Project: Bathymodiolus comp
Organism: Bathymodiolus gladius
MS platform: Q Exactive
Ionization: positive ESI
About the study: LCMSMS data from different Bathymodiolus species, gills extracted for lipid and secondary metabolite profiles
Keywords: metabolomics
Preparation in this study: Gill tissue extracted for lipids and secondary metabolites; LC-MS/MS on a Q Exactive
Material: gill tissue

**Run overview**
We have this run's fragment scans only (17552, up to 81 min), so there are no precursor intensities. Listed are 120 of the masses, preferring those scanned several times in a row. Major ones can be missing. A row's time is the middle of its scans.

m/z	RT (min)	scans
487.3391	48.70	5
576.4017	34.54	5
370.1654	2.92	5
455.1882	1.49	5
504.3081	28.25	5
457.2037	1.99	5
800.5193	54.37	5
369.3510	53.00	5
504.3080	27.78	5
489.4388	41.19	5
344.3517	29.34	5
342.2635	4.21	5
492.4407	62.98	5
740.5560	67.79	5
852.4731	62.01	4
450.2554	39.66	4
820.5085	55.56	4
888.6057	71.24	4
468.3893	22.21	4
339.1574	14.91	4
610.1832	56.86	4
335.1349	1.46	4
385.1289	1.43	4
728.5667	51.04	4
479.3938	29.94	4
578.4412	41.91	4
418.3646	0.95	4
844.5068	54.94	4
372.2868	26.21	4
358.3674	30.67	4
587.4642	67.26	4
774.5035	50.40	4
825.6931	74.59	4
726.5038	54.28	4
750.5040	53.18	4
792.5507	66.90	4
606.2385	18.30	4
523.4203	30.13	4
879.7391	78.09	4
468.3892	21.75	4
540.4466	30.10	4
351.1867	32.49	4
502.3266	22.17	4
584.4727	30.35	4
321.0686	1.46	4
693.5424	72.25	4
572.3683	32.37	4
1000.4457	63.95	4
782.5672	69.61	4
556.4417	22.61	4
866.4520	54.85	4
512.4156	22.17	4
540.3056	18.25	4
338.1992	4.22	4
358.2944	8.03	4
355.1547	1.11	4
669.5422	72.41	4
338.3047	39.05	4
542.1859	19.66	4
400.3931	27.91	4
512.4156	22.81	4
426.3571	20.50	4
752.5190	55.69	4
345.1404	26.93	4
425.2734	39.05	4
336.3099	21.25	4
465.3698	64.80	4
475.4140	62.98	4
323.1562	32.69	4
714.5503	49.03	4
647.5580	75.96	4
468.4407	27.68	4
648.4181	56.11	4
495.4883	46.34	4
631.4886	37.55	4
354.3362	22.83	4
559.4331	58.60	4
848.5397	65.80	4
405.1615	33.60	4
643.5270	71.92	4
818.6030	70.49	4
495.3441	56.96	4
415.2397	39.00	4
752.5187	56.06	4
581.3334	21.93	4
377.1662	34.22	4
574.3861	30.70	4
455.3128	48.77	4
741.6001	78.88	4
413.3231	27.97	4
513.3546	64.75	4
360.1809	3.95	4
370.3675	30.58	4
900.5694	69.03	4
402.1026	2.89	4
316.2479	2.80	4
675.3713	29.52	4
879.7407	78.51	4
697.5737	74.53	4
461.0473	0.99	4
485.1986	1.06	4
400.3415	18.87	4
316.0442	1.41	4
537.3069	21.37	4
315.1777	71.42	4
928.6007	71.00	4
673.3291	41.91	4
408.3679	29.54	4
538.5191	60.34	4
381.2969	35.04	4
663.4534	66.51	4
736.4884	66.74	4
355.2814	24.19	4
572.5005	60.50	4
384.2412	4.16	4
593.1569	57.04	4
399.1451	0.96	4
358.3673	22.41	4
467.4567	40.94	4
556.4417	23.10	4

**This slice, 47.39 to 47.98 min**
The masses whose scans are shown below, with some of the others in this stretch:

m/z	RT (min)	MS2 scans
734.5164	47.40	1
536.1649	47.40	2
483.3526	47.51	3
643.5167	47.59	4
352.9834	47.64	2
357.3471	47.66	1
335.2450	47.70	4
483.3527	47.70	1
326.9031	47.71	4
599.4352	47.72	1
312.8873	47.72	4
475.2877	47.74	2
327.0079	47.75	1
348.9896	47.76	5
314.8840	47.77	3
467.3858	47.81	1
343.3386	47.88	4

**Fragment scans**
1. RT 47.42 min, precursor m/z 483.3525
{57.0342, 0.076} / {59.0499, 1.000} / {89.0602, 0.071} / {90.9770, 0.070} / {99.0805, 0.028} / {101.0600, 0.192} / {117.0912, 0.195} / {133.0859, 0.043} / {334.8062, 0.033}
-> [M+H]+ of C24H50O9: PPG (8), CC(O)COC(C)COC(C)COC(C)COC(C)COC(C)COC(C)COC(C)CO, or an isomer much like it.
Peak assignments:
- 57.0342 = C3H5O+
- 59.0499 = C3H7O+
- 89.0602 = C4H9O2+
- 101.0600 = C5H9O2+
- 117.0912 = C6H13O2+
- 133.0859 = C6H13O3+
Structure candidates for C24H50O9 [M+H]+, most likely first:
- PPG (8), CC(O)COC(C)COC(C)COC(C)COC(C)COC(C)COC(C)COC(C)CO: 0.43
- something else: 0.57

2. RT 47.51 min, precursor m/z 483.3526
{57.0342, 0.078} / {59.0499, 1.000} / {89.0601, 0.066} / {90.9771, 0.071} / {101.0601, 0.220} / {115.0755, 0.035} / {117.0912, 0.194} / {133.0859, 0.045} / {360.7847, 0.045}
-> [M+H]+ of C24H50O9: PPG (8), CC(O)COC(C)COC(C)COC(C)COC(C)COC(C)COC(C)COC(C)CO, or an isomer much like it.
Peak assignments:
- 57.0342 = C3H5O+
- 59.0499 = C3H7O+
- 89.0601 = C4H9O2+
- 101.0601 = C5H9O2+
- 117.0912 = C6H13O2+
- 133.0859 = C6H13O3+
Structure candidates for C24H50O9 [M+H]+, most likely first:
- PPG (8), CC(O)COC(C)COC(C)COC(C)COC(C)COC(C)COC(C)COC(C)CO: 0.44
- something else: 0.56

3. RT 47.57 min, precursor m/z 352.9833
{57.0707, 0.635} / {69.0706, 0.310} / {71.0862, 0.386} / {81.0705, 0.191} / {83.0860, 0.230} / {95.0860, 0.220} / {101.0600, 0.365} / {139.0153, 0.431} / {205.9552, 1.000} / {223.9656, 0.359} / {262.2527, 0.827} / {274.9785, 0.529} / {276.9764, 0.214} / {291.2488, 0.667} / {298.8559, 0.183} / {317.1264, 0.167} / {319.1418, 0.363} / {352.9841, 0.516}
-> By mass alone: 101.0600 C5H9O2+, 95.0860 C7H11+, 83.0860 C6H11+, 81.0705 C6H9+, 71.0862 C5H11+, 69.0706 C5H9+.

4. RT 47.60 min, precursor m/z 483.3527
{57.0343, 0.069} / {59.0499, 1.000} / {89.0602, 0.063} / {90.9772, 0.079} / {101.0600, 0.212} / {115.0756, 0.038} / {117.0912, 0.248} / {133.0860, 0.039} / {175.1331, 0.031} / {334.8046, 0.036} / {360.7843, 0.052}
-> [M+H]+ of C24H50O9: PPG (8), CC(O)COC(C)COC(C)COC(C)COC(C)COC(C)COC(C)COC(C)CO, or an isomer much like it.
Peak assignments:
- 57.0343 = C3H5O+
- 59.0499 = C3H7O+
- 89.0602 = C4H9O2+
- 101.0600 = C5H9O2+
- 117.0912 = C6H13O2+
Structure candidates for C24H50O9 [M+H]+, most likely first:
- PPG (8), CC(O)COC(C)COC(C)COC(C)COC(C)COC(C)COC(C)COC(C)CO: 0.44
- something else: 0.56

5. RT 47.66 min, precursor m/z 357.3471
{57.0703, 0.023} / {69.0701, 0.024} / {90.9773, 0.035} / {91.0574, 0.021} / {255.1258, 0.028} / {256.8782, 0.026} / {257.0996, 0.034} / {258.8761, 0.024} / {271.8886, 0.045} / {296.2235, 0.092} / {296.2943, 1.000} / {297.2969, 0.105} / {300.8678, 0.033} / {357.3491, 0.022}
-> Tentative composition C21H45N2O2+.

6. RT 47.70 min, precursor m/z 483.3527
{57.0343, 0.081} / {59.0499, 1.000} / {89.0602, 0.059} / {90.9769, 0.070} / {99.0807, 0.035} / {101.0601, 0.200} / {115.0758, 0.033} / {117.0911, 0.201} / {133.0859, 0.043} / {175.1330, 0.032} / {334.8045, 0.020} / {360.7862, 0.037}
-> [M+H]+ of C24H50O9: PPG (8), CC(O)COC(C)COC(C)COC(C)COC(C)COC(C)COC(C)COC(C)CO, or an isomer much like it. Likely class: Organooxygen compounds.
Peak assignments:
- 57.0343 = C3H5O+
- 59.0499 = C3H7O+
- 89.0602 = C4H9O2+
- 101.0601 = C5H9O2+
- 117.0911 = C6H13O2+
- 133.0859 = C6H13O3+
Structure candidates for C24H50O9 [M+H]+, most likely first:
- PPG (8), CC(O)COC(C)COC(C)COC(C)COC(C)COC(C)COC(C)COC(C)CO: 0.43
- something else: 0.57

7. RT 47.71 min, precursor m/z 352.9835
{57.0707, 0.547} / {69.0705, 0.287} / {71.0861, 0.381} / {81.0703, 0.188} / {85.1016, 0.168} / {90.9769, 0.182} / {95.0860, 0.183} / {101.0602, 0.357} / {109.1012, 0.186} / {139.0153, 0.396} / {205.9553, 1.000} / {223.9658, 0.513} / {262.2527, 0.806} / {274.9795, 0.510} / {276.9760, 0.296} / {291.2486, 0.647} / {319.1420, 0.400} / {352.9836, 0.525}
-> By mass alone: 109.1012 C8H13+, 101.0602 C5H9O2+, 95.0860 C7H11+, 85.1016 C6H13+, 81.0703 C6H9+, 71.0861 C5H11+, 69.0705 C5H9+.

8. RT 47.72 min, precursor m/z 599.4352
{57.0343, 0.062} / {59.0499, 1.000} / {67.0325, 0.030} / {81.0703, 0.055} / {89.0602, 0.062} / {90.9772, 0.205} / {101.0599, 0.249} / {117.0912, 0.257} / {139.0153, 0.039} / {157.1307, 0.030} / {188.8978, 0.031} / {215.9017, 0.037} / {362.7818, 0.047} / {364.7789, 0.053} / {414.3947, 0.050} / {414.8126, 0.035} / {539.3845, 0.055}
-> [M+H]+ of C30H62O11; a weak lead is CC(O)COC(C)COC(C)COC(C)COC(C)COCC(C)OCC(C)OCC(C)OCC(C)OCC(C)O or something close to it.
Peak assignments:
- 57.0343 = C3H5O+
- 59.0499 = C3H7O+
- 81.0703 = C6H9+
- 89.0602 = C4H9O2+
- 101.0599 = C5H9O2+
- 117.0912 = C6H13O2+

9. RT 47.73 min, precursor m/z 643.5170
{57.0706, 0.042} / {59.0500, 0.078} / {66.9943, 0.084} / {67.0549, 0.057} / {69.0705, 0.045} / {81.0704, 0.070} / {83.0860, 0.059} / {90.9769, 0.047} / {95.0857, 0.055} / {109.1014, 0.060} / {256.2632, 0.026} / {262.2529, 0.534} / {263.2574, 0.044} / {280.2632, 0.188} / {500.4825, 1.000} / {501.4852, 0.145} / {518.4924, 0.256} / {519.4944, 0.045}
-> [M+H]+ of C36H71N2O5P; a weak lead is CCCCCCCCCC=CCCC=CC(O)C(COP(=O)(O)CCN)NC(=O)CCCCCCCCCCCCCCC or something close to it.
Peak assignments:
- 57.0706 = C4H9+
- 59.0500 = C3H7O+
- 67.0549 = C5H7+
- 69.0705 = C5H9+
- 81.0704 = C6H9+
- 83.0860 = C6H11+
- 95.0857 = C7H11+
- 109.1014 = C8H13+
- 262.2529 = C18H32N+
- 500.4825 = C34H62NO+
Structure candidates for C36H71N2O5P [M+H]+, most likely first:
- CCCCCCCCCC=CCCC=CC(O)C(COP(=O)(O)CCN)NC(=O)CCCCCCCCCCCCCCC: 0.38
- something else: 0.62

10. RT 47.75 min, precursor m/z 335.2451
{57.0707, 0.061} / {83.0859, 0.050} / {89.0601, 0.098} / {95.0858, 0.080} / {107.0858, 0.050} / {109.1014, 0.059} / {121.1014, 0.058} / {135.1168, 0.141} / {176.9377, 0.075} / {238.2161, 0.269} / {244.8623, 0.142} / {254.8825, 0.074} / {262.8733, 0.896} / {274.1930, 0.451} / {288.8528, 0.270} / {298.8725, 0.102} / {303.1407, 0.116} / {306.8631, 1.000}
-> By mass alone: 135.1168 C10H15+, 121.1014 C9H13+, 109.1014 C8H13+, 95.0858 C7H11+, 89.0601 C4H9O2+, 83.0859 C6H11+.

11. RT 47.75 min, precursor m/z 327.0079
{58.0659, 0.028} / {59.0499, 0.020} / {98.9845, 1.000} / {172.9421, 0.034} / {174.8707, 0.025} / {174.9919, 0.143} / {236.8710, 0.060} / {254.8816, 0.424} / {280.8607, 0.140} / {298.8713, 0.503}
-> Tentative composition C9H19Cl3O4P+.
Structure candidates for C9H18Cl3O4P [M+H]+, most likely first:
- Tris(1-chloro-2-propyl)phosphate, CC(CCl)OP(=O)(OC(C)CCl)OC(C)CCl: 0.22
- something else: 0.78

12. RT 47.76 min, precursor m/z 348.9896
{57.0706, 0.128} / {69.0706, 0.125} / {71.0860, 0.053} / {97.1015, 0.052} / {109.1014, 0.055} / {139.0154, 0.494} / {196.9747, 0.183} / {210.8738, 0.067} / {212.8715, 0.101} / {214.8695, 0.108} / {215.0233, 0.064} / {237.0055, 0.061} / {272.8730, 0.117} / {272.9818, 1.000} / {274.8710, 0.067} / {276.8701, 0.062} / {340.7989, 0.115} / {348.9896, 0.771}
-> Composition C9H18Cl3NaO4P+; not identified further.

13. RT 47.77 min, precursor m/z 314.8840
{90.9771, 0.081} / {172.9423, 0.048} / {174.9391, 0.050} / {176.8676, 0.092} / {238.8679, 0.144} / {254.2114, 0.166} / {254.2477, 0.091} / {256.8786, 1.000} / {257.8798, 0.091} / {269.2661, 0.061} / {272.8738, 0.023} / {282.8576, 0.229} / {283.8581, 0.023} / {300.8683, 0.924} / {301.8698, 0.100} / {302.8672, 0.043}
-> Likely inorganic or metal-containing ion.

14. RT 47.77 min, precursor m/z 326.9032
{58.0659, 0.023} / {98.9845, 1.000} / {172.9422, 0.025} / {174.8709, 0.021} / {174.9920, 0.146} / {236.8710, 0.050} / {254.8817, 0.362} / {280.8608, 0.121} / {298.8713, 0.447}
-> Likely inorganic or metal-containing ion.

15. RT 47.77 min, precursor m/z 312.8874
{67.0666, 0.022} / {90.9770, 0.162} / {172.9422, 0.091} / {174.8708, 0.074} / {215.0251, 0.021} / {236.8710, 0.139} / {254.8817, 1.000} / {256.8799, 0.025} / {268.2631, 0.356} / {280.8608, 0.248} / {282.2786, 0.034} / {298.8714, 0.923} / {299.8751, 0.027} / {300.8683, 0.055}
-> Likely inorganic or metal-containing ion.

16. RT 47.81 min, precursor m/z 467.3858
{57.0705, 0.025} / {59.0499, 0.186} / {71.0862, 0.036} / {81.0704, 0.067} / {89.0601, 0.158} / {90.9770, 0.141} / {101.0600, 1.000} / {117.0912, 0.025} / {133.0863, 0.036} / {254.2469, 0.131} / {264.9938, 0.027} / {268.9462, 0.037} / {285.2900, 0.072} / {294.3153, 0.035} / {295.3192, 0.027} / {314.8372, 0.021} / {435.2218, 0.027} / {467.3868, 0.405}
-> By mass alone: 101.0600 C5H9O2+, 89.0601 C4H9O2+, 81.0704 C6H9+.

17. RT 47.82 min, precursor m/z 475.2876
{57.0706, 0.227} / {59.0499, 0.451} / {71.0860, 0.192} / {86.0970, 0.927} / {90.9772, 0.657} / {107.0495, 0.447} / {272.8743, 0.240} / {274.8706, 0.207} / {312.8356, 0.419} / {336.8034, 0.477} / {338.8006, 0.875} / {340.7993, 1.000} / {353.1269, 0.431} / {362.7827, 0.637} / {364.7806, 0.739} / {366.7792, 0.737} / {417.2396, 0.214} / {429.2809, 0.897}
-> By mass alone: 107.0495 C7H7O+, 86.0970 C5H12N+, 71.0860 C5H11+.

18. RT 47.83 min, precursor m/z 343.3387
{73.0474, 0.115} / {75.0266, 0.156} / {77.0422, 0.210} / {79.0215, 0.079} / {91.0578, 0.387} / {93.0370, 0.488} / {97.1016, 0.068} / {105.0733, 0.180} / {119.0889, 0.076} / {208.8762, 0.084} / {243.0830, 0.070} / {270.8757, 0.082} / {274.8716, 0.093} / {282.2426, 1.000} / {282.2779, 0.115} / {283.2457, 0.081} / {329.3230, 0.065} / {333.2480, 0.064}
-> By mass alone: 97.1016 C7H13+.

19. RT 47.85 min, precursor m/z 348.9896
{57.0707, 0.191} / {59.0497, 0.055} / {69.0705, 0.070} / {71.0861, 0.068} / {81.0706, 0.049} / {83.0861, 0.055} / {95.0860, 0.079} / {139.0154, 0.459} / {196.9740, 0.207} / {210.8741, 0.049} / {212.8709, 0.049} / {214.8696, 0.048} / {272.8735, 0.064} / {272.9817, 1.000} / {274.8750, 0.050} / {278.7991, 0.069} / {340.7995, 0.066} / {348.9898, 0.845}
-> Composition C9H18Cl3NaO4P+; not identified further.

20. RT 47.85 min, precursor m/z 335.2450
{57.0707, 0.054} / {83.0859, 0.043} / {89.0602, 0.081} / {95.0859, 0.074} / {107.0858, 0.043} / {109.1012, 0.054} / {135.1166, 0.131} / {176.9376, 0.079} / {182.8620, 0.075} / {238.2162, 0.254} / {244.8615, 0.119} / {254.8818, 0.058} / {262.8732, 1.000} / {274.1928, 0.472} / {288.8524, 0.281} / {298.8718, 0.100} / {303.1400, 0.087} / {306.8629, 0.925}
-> By mass alone: 109.1012 C8H13+, 95.0859 C7H11+, 89.0602 C4H9O2+.

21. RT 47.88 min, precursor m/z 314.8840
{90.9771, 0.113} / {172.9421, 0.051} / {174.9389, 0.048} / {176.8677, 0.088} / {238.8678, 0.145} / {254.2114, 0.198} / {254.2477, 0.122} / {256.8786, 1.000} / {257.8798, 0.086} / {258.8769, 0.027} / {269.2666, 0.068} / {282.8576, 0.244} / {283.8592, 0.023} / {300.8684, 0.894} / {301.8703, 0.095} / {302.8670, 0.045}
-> Likely inorganic or metal-containing ion.

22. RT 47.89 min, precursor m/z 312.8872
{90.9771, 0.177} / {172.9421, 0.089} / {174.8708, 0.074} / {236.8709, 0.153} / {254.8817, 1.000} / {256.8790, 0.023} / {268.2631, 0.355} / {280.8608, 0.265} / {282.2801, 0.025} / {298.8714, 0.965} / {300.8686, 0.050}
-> Likely inorganic or metal-containing ion.

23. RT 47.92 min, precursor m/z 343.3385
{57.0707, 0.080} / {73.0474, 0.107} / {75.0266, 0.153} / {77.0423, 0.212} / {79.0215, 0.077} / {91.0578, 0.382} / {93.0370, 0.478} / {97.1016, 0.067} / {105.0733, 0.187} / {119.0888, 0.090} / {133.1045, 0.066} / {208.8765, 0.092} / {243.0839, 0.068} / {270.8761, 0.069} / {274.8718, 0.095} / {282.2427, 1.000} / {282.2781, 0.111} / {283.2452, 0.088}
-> By mass alone: 97.1016 C7H13+.

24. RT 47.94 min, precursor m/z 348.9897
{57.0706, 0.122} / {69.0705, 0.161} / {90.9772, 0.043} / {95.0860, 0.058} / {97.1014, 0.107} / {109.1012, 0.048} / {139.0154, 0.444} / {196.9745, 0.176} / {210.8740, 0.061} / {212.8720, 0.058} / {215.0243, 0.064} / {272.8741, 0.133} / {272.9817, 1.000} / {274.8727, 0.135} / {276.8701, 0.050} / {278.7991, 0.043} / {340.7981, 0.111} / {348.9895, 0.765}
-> Composition C9H18Cl3NaO4P+; not identified further.

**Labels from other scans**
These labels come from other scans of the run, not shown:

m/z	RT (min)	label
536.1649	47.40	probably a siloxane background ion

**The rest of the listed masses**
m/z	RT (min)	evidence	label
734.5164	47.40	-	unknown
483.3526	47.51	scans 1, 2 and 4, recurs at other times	PPG (8) or an isomer, C24H50O9 [M+H]+, usually a lab contaminant (perhaps background, or a peak's tail)
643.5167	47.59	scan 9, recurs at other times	tentatively CCCCCCCCCC=CCCC=CC(O)C(COP(=O)(O)CCN)NC(=O)CCCCCCCCCCCCCCC or an isomer, C36H71N2O5P [M+H]+ (perhaps background, or a peak's tail)
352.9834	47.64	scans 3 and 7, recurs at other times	unknown (perhaps background, or a peak's tail)
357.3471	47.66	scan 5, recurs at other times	tentatively C21H45N2O2+ (perhaps background, or a peak's tail)
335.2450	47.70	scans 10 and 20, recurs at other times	unknown (perhaps background, or a peak's tail)
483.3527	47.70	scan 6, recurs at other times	PPG (8) or an isomer, C24H50O9 [M+H]+, usually a lab contaminant (perhaps background, or a peak's tail)
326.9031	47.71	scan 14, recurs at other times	probably an inorganic or metal-containing ion (perhaps background, or a peak's tail)
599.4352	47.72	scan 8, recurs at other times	tentatively CC(O)COC(C)COC(C)COC(C)COC(C)COCC(C)OCC(C)OCC(C)OCC(C)OCC(C)O or an isomer, C30H62O11 [M+H]+, usually a lab contaminant (perhaps background, or a peak's tail)
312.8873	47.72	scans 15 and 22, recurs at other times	probably an inorganic or metal-containing ion (perhaps background, or a peak's tail)
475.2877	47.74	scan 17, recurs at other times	unknown (perhaps background, or a peak's tail)
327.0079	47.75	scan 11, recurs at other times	tentatively C9H19Cl3O4P+ (perhaps background, or a peak's tail)
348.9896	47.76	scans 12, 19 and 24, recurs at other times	probably C9H18Cl3NaO4P+ (perhaps background, or a peak's tail)
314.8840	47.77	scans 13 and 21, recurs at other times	probably an inorganic or metal-containing ion (perhaps background, or a peak's tail)
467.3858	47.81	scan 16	unknown
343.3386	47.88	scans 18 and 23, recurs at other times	unknown (perhaps background, or a peak's tail)